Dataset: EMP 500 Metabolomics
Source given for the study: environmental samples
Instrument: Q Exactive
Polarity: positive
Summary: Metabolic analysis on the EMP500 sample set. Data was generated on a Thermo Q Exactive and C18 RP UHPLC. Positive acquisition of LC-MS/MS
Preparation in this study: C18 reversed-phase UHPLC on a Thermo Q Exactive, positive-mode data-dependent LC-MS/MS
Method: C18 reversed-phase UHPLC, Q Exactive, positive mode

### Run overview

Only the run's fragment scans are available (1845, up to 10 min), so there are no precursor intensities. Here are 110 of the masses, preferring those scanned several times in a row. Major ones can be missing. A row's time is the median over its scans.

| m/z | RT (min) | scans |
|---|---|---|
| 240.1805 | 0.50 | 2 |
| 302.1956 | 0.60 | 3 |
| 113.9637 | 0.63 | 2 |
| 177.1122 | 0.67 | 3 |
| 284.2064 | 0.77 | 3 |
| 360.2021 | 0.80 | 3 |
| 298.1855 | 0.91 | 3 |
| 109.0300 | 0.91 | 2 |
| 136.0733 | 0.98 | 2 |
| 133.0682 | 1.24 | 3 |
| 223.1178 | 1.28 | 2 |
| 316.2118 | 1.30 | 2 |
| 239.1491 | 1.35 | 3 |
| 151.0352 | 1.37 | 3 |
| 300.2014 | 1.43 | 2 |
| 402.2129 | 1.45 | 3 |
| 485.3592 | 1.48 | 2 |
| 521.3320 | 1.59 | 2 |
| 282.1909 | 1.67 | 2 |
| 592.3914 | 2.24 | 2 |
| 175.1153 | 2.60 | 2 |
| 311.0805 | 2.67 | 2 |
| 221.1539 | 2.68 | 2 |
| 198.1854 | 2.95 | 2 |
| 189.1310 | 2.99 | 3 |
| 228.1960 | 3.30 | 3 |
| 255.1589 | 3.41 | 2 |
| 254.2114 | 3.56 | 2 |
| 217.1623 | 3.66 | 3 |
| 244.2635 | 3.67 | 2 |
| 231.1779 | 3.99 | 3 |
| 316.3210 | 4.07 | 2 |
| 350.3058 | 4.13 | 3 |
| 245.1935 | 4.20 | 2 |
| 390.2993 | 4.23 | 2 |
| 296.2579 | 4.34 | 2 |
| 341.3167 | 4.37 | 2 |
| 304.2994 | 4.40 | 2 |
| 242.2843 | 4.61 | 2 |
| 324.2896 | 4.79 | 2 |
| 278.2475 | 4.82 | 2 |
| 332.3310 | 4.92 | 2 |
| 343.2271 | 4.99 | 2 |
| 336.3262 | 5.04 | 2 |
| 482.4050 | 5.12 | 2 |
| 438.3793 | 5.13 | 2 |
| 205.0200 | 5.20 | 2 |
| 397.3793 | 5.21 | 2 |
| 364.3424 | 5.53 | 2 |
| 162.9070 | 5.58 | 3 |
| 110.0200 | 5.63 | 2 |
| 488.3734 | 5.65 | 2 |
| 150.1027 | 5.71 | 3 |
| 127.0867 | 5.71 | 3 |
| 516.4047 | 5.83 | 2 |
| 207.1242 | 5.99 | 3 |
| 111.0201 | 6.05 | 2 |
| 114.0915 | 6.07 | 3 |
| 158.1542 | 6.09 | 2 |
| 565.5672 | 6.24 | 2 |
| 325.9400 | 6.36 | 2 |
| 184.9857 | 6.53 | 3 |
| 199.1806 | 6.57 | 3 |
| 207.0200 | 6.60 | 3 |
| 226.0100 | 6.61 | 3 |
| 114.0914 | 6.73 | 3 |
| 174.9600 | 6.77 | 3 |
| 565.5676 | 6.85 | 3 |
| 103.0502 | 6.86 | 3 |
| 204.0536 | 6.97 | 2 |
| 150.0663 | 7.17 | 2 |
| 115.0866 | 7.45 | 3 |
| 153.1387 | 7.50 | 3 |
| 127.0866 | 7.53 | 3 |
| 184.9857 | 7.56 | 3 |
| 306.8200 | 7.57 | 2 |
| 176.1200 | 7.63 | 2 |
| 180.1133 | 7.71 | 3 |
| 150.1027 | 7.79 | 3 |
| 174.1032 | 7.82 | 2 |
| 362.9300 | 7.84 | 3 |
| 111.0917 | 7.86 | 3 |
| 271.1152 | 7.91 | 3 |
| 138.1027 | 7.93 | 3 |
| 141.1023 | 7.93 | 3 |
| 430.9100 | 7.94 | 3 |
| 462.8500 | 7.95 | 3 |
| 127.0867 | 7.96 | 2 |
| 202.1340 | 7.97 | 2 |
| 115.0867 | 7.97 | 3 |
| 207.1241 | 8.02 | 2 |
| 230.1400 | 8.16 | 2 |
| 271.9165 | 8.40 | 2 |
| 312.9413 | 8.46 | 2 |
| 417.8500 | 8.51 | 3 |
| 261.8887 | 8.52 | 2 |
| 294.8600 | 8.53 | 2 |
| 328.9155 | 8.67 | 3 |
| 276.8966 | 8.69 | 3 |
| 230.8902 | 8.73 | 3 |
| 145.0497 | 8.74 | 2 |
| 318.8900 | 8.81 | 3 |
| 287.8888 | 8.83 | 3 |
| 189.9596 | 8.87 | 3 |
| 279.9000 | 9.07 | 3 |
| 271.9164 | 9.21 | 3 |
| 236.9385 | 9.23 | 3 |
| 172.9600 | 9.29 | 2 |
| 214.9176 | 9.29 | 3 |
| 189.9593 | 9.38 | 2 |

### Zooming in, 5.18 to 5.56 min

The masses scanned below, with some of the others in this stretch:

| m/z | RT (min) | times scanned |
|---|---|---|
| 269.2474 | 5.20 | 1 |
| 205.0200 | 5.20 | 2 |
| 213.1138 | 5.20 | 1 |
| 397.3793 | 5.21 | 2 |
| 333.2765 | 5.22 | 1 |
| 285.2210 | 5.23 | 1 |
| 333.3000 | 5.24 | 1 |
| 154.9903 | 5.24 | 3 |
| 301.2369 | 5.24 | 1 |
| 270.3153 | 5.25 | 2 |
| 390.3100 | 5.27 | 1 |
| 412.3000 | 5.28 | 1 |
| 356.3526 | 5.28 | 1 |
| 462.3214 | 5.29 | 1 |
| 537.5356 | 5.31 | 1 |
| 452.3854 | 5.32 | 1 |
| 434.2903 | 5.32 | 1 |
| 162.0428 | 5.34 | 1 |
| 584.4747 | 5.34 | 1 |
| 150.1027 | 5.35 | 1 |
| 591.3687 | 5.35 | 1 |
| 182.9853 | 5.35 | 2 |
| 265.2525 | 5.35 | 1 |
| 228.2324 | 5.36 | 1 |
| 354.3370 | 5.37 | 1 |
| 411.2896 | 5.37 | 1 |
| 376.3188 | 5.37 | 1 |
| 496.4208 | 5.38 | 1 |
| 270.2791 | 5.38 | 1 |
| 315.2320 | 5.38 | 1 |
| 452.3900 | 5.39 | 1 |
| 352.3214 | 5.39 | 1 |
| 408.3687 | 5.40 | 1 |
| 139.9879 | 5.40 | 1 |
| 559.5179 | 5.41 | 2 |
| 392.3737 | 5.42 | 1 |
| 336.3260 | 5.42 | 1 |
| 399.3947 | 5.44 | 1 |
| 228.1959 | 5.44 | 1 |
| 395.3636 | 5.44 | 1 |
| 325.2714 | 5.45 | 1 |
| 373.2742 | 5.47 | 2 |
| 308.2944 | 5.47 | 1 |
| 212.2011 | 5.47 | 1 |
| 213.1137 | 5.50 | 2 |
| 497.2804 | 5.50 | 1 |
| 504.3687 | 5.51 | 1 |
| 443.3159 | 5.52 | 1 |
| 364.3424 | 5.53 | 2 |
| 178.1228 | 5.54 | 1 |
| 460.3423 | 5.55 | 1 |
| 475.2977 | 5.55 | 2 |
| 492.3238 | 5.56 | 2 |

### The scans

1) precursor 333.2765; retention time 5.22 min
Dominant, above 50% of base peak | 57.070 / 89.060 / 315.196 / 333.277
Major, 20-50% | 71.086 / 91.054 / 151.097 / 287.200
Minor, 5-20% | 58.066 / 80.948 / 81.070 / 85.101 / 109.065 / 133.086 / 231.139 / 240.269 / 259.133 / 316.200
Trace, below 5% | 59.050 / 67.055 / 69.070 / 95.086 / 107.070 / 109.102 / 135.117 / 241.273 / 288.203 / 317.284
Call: Likely formula C20H38O2 ([M+Na]+, ion C20H38NaO2+). This ion alone may not settle the call. Confidence 0.80.
Peak assignments:
  333.277 = precursor
  135.117 = C10H15+
  109.102 = C8H13+
  109.065 = C7H9O+
  95.086 = C7H11+
  91.054 = C7H7+
  85.101 = C6H13+
  81.070 = C6H9+
  71.086 = C5H11+
  69.070 = C5H9+
  67.055 = C5H7+
  59.050 = C3H7O+
  57.070 = C4H9+

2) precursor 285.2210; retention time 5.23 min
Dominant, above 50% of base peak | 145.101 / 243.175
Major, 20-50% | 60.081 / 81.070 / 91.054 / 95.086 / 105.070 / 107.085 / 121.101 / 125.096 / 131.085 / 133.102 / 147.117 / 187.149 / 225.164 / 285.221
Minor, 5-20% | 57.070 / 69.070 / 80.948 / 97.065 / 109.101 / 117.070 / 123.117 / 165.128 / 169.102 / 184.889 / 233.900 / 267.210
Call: Composition C20H29O+; not identified further. Confidence 0.99.
Peak assignments:
  285.221 = precursor
  267.210 = C20H27+ (loss of H2O)
  243.175 = C17H23O+ (loss of C3H6)
  225.164 = C17H21+ (loss of C3H8O)
  187.149 = C14H19+ (loss of C6H10O)
  169.102 = C13H13+ (loss of C7H16O)
  165.128 = C11H17O+ (loss of C9H12)
  147.117 = C11H15+ (loss of C9H14O)
  145.101 = C11H13+ (loss of C9H16O)
  133.102 = C10H13+ (loss of C10H16O)
  131.085 = C10H11+ (loss of C10H18O)
  125.096 = C8H13O+ (loss of C12H16)
  123.117 = C9H15+ (loss of C11H14O)
  121.101 = C9H13+ (loss of C11H16O)
  117.070 = C9H9+ (loss of C11H20O)
  109.101 = C8H13+ (loss of C12H16O)
  107.085 = C8H11+ (loss of C12H18O)
  105.070 = C8H9+ (loss of C12H20O)
  97.065 = C6H9O+ (loss of C14H20)
  95.086 = C7H11+ (loss of C13H18O)
  91.054 = C7H7+ (loss of C13H22O)
  81.070 = C6H9+
  69.070 = C5H9+
  57.070 = C4H9+

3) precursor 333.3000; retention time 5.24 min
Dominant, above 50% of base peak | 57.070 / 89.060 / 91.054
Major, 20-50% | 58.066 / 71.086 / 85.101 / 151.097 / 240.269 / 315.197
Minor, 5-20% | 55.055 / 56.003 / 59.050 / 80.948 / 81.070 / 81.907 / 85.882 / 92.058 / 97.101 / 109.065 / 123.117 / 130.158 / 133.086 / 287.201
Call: [M+H]+ of C19H40O4; a weak lead is 2-[2-(2-tridecoxyethoxy)ethoxy]ethanol, CCCCCCCCCCCCCOCCOCCOCCO or something close to it. Confidence 0.54. Likely class: Organooxygen compounds.
Peak assignments:
  151.097 = C6H15O4+ (loss of C13H26)
  123.117 = C9H15+
  109.065 = C7H9O+
  97.101 = C7H13+
  91.054 = C7H7+
  85.101 = C6H13+
  81.070 = C6H9+
  71.086 = C5H11+
  59.050 = C3H7O+
  57.070 = C4H9+
  55.055 = C4H7+

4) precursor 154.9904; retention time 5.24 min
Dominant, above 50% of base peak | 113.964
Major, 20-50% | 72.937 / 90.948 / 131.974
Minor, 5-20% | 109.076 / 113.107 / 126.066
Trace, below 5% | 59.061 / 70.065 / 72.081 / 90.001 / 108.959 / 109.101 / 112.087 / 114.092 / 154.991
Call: Likely inorganic or metal-containing ion. Confidence 0.80.

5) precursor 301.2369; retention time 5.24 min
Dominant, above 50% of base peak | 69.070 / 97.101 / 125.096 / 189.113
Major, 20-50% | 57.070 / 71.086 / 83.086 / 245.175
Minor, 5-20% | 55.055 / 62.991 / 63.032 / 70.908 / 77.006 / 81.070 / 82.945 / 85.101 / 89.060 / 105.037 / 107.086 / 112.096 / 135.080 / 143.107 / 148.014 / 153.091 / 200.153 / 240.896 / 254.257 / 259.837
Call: Likely formula C17H32O4 ([M+H]+, ion C17H33O4+). Confidence 0.94. Likely class: Fatty Acyls.
Peak assignments:
  245.175 = C13H25O4+ (loss of C4H8)
  189.113 = C9H17O4+ (loss of C8H16)
  153.091 = C9H13O2+
  143.107 = C8H15O2+ (loss of C9H18O2)
  135.080 = C9H11O+
  125.096 = C8H13O+ (loss of C9H20O3)
  107.086 = C8H11+
  97.101 = C7H13+
  85.101 = C6H13+
  83.086 = C6H11+
  81.070 = C6H9+
  71.086 = C5H11+
  69.070 = C5H9+
  57.070 = C4H9+
  55.055 = C4H7+
Chance of each structure for C17H32O4 [M+H]+:
  Dibutyl nonanedioate, CCCCOC(=O)CCCCCCCC(=O)OCCCC, p=9%
  bis(2-methylpropyl) nonanedioate, CC(C)COC(=O)CCCCCCCC(=O)OCC(C)C, p=4%
  none of these, p=87%

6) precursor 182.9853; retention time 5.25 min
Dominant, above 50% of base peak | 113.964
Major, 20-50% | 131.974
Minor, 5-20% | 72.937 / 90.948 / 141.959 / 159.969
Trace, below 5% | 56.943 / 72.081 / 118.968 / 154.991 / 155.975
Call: Likely inorganic or metal-containing ion. Confidence 0.80.

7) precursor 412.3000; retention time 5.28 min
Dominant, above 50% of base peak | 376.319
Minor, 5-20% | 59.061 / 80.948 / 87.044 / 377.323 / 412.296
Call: Low-mass fragments fit 87.044 C4H7O2+, 59.061 C2H7N2+. No confident formula. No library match.

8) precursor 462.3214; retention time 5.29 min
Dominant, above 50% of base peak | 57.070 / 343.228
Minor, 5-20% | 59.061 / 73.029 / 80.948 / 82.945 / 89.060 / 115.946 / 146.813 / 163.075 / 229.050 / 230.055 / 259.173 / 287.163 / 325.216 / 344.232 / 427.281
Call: Likely formula C27H40O5 ([M+NH4]+, ion C27H44NO5+). Confidence 0.92.
Peak assignments:
  343.228 = C22H31O3+ (loss of C5H13NO2)
  287.163 = C18H23O3+ (loss of C9H21NO2)
  229.050 = C13H9O4+
  163.075 = C10H11O2+
  73.029 = C3H5O2+
  57.070 = C4H9+

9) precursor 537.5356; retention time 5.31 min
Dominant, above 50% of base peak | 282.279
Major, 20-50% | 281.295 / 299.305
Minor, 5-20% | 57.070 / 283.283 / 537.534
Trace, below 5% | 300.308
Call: [M+H]+ of C34H68N2O2; a weak lead is N-[2-(hexadecanoylamino)ethyl]hexadecanamide, CCCCCCCCCCCCCCCC(=O)NCCNC(=O)CCCCCCCCCCCCCCC or something close to it. Confidence 0.68. Likely class: Fatty Acyls.
Peak assignments:
  537.534 = precursor
  299.305 = C18H39N2O+
  282.279 = C18H36NO+
  281.295 = C18H37N2+
  57.070 = C4H9+

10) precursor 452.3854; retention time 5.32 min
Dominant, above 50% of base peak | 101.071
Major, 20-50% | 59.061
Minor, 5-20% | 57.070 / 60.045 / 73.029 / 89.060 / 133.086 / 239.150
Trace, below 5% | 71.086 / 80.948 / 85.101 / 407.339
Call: Tentative formulas, best first: C26H50N3O3+, score 0.77. Top candidate: [M+H]+ of C26H49N3O3. Assuming C26H50N3O3+: fragment formulas: 101.071 C4H9N2O+, 73.029 C3H5O2+, 71.086 C5H11+, 60.045 C2H6NO+, 59.061 C2H7N2+, 57.070 C4H9+. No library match.

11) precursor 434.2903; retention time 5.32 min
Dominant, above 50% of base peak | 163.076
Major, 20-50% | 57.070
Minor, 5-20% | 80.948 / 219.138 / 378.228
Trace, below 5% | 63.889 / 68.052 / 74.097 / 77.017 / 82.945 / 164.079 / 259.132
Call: Composition C25H40NO5+; not identified further. Confidence 1.00.
Peak assignments:
  378.228 = C21H32NO5+ (loss of C4H8)
  219.138 = C14H19O2+
  163.076 = C10H11O2+
  57.070 = C4H9+

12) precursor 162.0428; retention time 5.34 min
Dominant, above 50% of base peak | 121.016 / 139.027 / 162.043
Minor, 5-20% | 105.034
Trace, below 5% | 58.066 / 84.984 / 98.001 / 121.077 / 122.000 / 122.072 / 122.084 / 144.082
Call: Probably not a sample metabolite as such: calcium adduct ion, CaC2H10N4O2+. Confidence 0.67.

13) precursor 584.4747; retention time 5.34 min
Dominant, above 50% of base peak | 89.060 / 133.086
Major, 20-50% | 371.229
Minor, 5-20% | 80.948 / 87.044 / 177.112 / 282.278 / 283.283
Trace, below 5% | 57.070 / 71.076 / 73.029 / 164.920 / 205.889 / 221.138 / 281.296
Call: [M+NH4]+ of C30H62O9; a weak lead is CCCCCCCCCCCCCCOCCOCCOCCOCCOCCOCCOCCOCCO or something close to it. Confidence 0.55. Likely class: Organooxygen compounds.
Peak assignments:
  371.229 = C16H35O9+
  177.112 = C8H17O4+
  133.086 = C6H13O3+
  89.060 = C4H9O2+
  87.044 = C4H7O2+
  73.029 = C3H5O2+
  57.070 = C4H9+

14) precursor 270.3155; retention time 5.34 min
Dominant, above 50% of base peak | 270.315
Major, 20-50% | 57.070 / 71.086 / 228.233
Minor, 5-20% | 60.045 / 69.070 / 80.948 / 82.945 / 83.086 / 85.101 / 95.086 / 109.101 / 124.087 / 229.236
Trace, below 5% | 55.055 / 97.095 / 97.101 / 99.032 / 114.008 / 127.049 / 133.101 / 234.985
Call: Composition C18H40N+; not identified further.

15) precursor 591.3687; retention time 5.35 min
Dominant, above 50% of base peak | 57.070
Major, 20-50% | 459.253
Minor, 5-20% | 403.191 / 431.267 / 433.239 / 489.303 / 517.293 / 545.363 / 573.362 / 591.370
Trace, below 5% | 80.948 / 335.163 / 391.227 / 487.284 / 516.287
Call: Tentative composition C37H51O6+. Confidence 0.60.
Peak assignments:
  591.370 = precursor
  545.363 = C36H49O4+ (loss of CH2O2)
  517.293 = C33H41O5+ (loss of C4H10O)
  489.303 = C32H41O4+ (loss of C5H10O2)
  459.253 = C30H35O4+ (loss of C7H16O2)
  433.239 = C28H33O4+ (loss of C9H18O2)
  403.191 = C26H27O4+ (loss of C11H24O2)
  391.227 = C26H31O3+
  57.070 = C4H9+

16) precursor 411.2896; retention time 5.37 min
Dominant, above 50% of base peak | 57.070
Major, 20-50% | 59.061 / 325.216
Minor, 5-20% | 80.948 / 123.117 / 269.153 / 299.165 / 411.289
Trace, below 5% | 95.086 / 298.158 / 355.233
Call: Composition C27H39O3+; not identified further. Confidence 0.97.
Peak assignments:
  411.289 = precursor
  325.216 = C22H29O2+ (loss of C5H10O)
  299.165 = C19H23O3+ (loss of C8H16)
  269.153 = C18H21O2+ (loss of C9H18O)
  123.117 = C9H15+
  57.070 = C4H9+

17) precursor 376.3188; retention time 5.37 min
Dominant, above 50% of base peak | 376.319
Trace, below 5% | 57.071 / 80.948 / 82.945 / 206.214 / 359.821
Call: Composition C22H43NNaO2+; not identified further. This ion alone may not settle the call.

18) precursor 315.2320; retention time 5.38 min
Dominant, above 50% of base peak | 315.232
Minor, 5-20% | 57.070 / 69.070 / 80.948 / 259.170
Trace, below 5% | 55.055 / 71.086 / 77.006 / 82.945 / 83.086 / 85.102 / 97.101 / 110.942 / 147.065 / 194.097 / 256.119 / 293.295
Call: Composition C21H31O2+; not identified further. Confidence 0.94.
Peak assignments:
  315.232 = precursor
  259.170 = C17H23O2+ (loss of C4H8)
  97.101 = C7H13+
  85.102 = C6H13+
  83.086 = C6H11+
  71.086 = C5H11+
  69.070 = C5H9+
  57.070 = C4H9+
  55.055 = C4H7+
Chance of each structure for C21H30O2 [M+H]+:
  delta9-Tetrahydrocannabinol, CCCCCc1cc(O)c2c(c1)OC(C)(C)C1CCC(C)=CC21, p=14%
  none of these, p=86%

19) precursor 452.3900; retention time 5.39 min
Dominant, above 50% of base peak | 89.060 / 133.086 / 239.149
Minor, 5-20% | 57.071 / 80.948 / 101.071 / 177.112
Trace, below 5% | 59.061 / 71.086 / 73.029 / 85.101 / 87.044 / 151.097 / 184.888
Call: Low-mass fragments fit 133.086 C6H13O3+, 101.071 C4H9N2O+, 89.060 C4H9O2+, 57.071 C4H9+. Often a marker: 133.086 (polyethylene glycol unit), 89.060 (polyethylene glycol unit); isomers are possible. No confident formula. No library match.

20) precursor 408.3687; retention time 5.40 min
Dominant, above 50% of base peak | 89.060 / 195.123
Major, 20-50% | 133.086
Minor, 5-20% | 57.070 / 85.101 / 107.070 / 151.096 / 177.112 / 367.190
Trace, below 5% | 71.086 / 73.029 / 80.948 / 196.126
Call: [M+NH4]+ of C22H46O5; a weak lead is 2-[2-[2-(2-tetradecoxyethoxy)ethoxy]ethoxy]ethanol, CCCCCCCCCCCCCCOCCOCCOCCOCCO or something close to it. Confidence 0.64. Likely class: Organooxygen compounds.
Peak assignments:
  195.123 = C8H19O5+
  151.096 = C6H15O4+
  107.070 = C4H11O3+
  85.101 = C6H13+
  73.029 = C3H5O2+
  71.086 = C5H11+
  57.070 = C4H9+

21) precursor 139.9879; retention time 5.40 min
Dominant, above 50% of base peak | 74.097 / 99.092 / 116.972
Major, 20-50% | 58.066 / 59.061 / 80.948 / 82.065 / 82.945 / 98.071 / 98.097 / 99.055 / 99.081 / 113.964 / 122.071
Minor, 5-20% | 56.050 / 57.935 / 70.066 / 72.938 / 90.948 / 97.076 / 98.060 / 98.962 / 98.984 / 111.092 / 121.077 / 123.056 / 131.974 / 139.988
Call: Likely inorganic or metal-containing ion. This scan alone may not settle the call. Confidence 0.78.

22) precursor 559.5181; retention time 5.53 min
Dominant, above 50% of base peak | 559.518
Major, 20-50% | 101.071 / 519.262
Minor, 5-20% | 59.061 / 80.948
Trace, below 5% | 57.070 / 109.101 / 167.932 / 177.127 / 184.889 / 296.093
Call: Composition C34H68N2NaO2+; not identified further. Confidence 0.98. Likely class: Fatty Acyls. This ion alone may not settle the call.
Peak assignments:
  559.518 = precursor
  177.127 = C12H17O+
  109.101 = C8H13+
  101.071 = C4H9N2O+
  59.061 = C2H7N2+
  57.070 = C4H9+

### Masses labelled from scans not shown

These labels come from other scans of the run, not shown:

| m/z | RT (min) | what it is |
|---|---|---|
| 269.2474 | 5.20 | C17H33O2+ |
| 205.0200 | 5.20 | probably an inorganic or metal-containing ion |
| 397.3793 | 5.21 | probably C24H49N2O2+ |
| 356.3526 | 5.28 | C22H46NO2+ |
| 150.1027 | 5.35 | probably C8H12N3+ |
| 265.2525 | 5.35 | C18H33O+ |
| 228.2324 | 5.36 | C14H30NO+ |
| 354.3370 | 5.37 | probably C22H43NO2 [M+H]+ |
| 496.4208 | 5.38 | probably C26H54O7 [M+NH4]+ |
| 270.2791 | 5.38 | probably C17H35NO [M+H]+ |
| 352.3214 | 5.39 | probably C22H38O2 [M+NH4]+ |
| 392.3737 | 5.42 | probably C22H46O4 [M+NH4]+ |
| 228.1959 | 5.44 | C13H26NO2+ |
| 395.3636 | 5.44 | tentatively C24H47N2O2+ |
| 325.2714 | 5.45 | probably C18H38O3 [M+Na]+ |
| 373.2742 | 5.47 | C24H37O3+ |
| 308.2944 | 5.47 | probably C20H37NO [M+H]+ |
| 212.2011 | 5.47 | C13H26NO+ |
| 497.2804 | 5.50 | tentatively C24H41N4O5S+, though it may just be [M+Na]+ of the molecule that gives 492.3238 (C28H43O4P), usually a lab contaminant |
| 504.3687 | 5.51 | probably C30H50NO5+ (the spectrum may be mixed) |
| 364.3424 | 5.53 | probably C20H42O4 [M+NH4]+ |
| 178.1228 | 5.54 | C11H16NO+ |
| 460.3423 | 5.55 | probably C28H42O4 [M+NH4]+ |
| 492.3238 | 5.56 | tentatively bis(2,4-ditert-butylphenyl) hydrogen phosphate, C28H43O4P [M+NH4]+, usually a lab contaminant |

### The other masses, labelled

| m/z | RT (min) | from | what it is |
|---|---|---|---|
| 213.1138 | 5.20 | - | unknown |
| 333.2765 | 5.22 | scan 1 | probably C20H38O2 [M+Na]+ |
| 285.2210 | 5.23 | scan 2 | C20H29O+ |
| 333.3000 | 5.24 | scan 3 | tentatively 2-[2-(2-tridecoxyethoxy)ethoxy]ethanol or an isomer, C19H40O4 [M+H]+, usually a lab contaminant |
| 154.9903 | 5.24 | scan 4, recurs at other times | probably an inorganic or metal-containing ion (perhaps background, or a peak's tail) |
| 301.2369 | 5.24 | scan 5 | probably C17H32O4 [M+H]+ |
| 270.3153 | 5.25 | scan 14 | probably C18H40N+ |
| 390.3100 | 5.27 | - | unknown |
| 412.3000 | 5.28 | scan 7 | unknown |
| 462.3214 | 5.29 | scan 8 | probably C27H40O5 [M+NH4]+ |
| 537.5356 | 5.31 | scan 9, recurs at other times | tentatively N-[2-(hexadecanoylamino)ethyl]hexadecanamide or an isomer, C34H68N2O2 [M+H]+, usually a lab contaminant (perhaps background, or a peak's tail) |
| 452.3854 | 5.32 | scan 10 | unknown |
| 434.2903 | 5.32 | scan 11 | C25H40NO5+ |
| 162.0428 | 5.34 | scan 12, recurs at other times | probably a calcium adduct ion (perhaps background, or a peak's tail) |
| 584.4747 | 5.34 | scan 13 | tentatively CCCCCCCCCCCCCCOCCOCCOCCOCCOCCOCCOCCOCCO or an isomer, C30H62O9 [M+NH4]+, usually a lab contaminant |
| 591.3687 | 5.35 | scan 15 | tentatively C37H51O6+ |
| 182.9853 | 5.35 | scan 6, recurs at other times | probably an inorganic or metal-containing ion (perhaps background, or a peak's tail) |
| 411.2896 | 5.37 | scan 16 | C27H39O3+ |
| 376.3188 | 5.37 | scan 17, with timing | probably [M+Na]+ of the molecule that gives 354.3370 (C22H43NO2) |
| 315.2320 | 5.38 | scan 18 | C21H31O2+ |
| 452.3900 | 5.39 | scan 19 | unknown |
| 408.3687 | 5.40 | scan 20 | tentatively 2-[2-[2-(2-tetradecoxyethoxy)ethoxy]ethoxy]ethanol or an isomer, C22H46O5 [M+NH4]+, usually a lab contaminant |
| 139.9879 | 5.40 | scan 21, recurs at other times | probably an inorganic or metal-containing ion (perhaps background, or a peak's tail) |
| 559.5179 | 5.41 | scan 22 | probably C34H68N2NaO2+ |
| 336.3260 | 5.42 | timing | probably [M+H-H2O]+ of the molecule that gives 354.3370 (C22H43NO2) |
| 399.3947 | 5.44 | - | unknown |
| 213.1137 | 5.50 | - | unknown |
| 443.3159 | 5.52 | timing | probably [M+H]+ of the molecule that gives 460.3423 (C28H42O4) |
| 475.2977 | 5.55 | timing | probably [M+H]+ of the molecule that gives 492.3238 (C28H43O4P), usually a lab contaminant |

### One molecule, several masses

- At 5.37 min, 3 masses probably come from one molecule, C22H43NO2: 354.3370 [M+H]+, 376.3188 [M+Na]+ and 336.3260 [M+H-H2O]+.
- At 5.55 min, 2 masses probably come from one molecule, C28H42O4: 460.3423 [M+NH4]+ and 443.3159 [M+H]+.
- At 5.56 min, 2 masses probably come from one molecule, tentatively bis(2,4-ditert-butylphenyl) hydrogen phosphate (C28H43O4P), usually a lab contaminant: 492.3238 [M+NH4]+ and 475.2977 [M+H]+.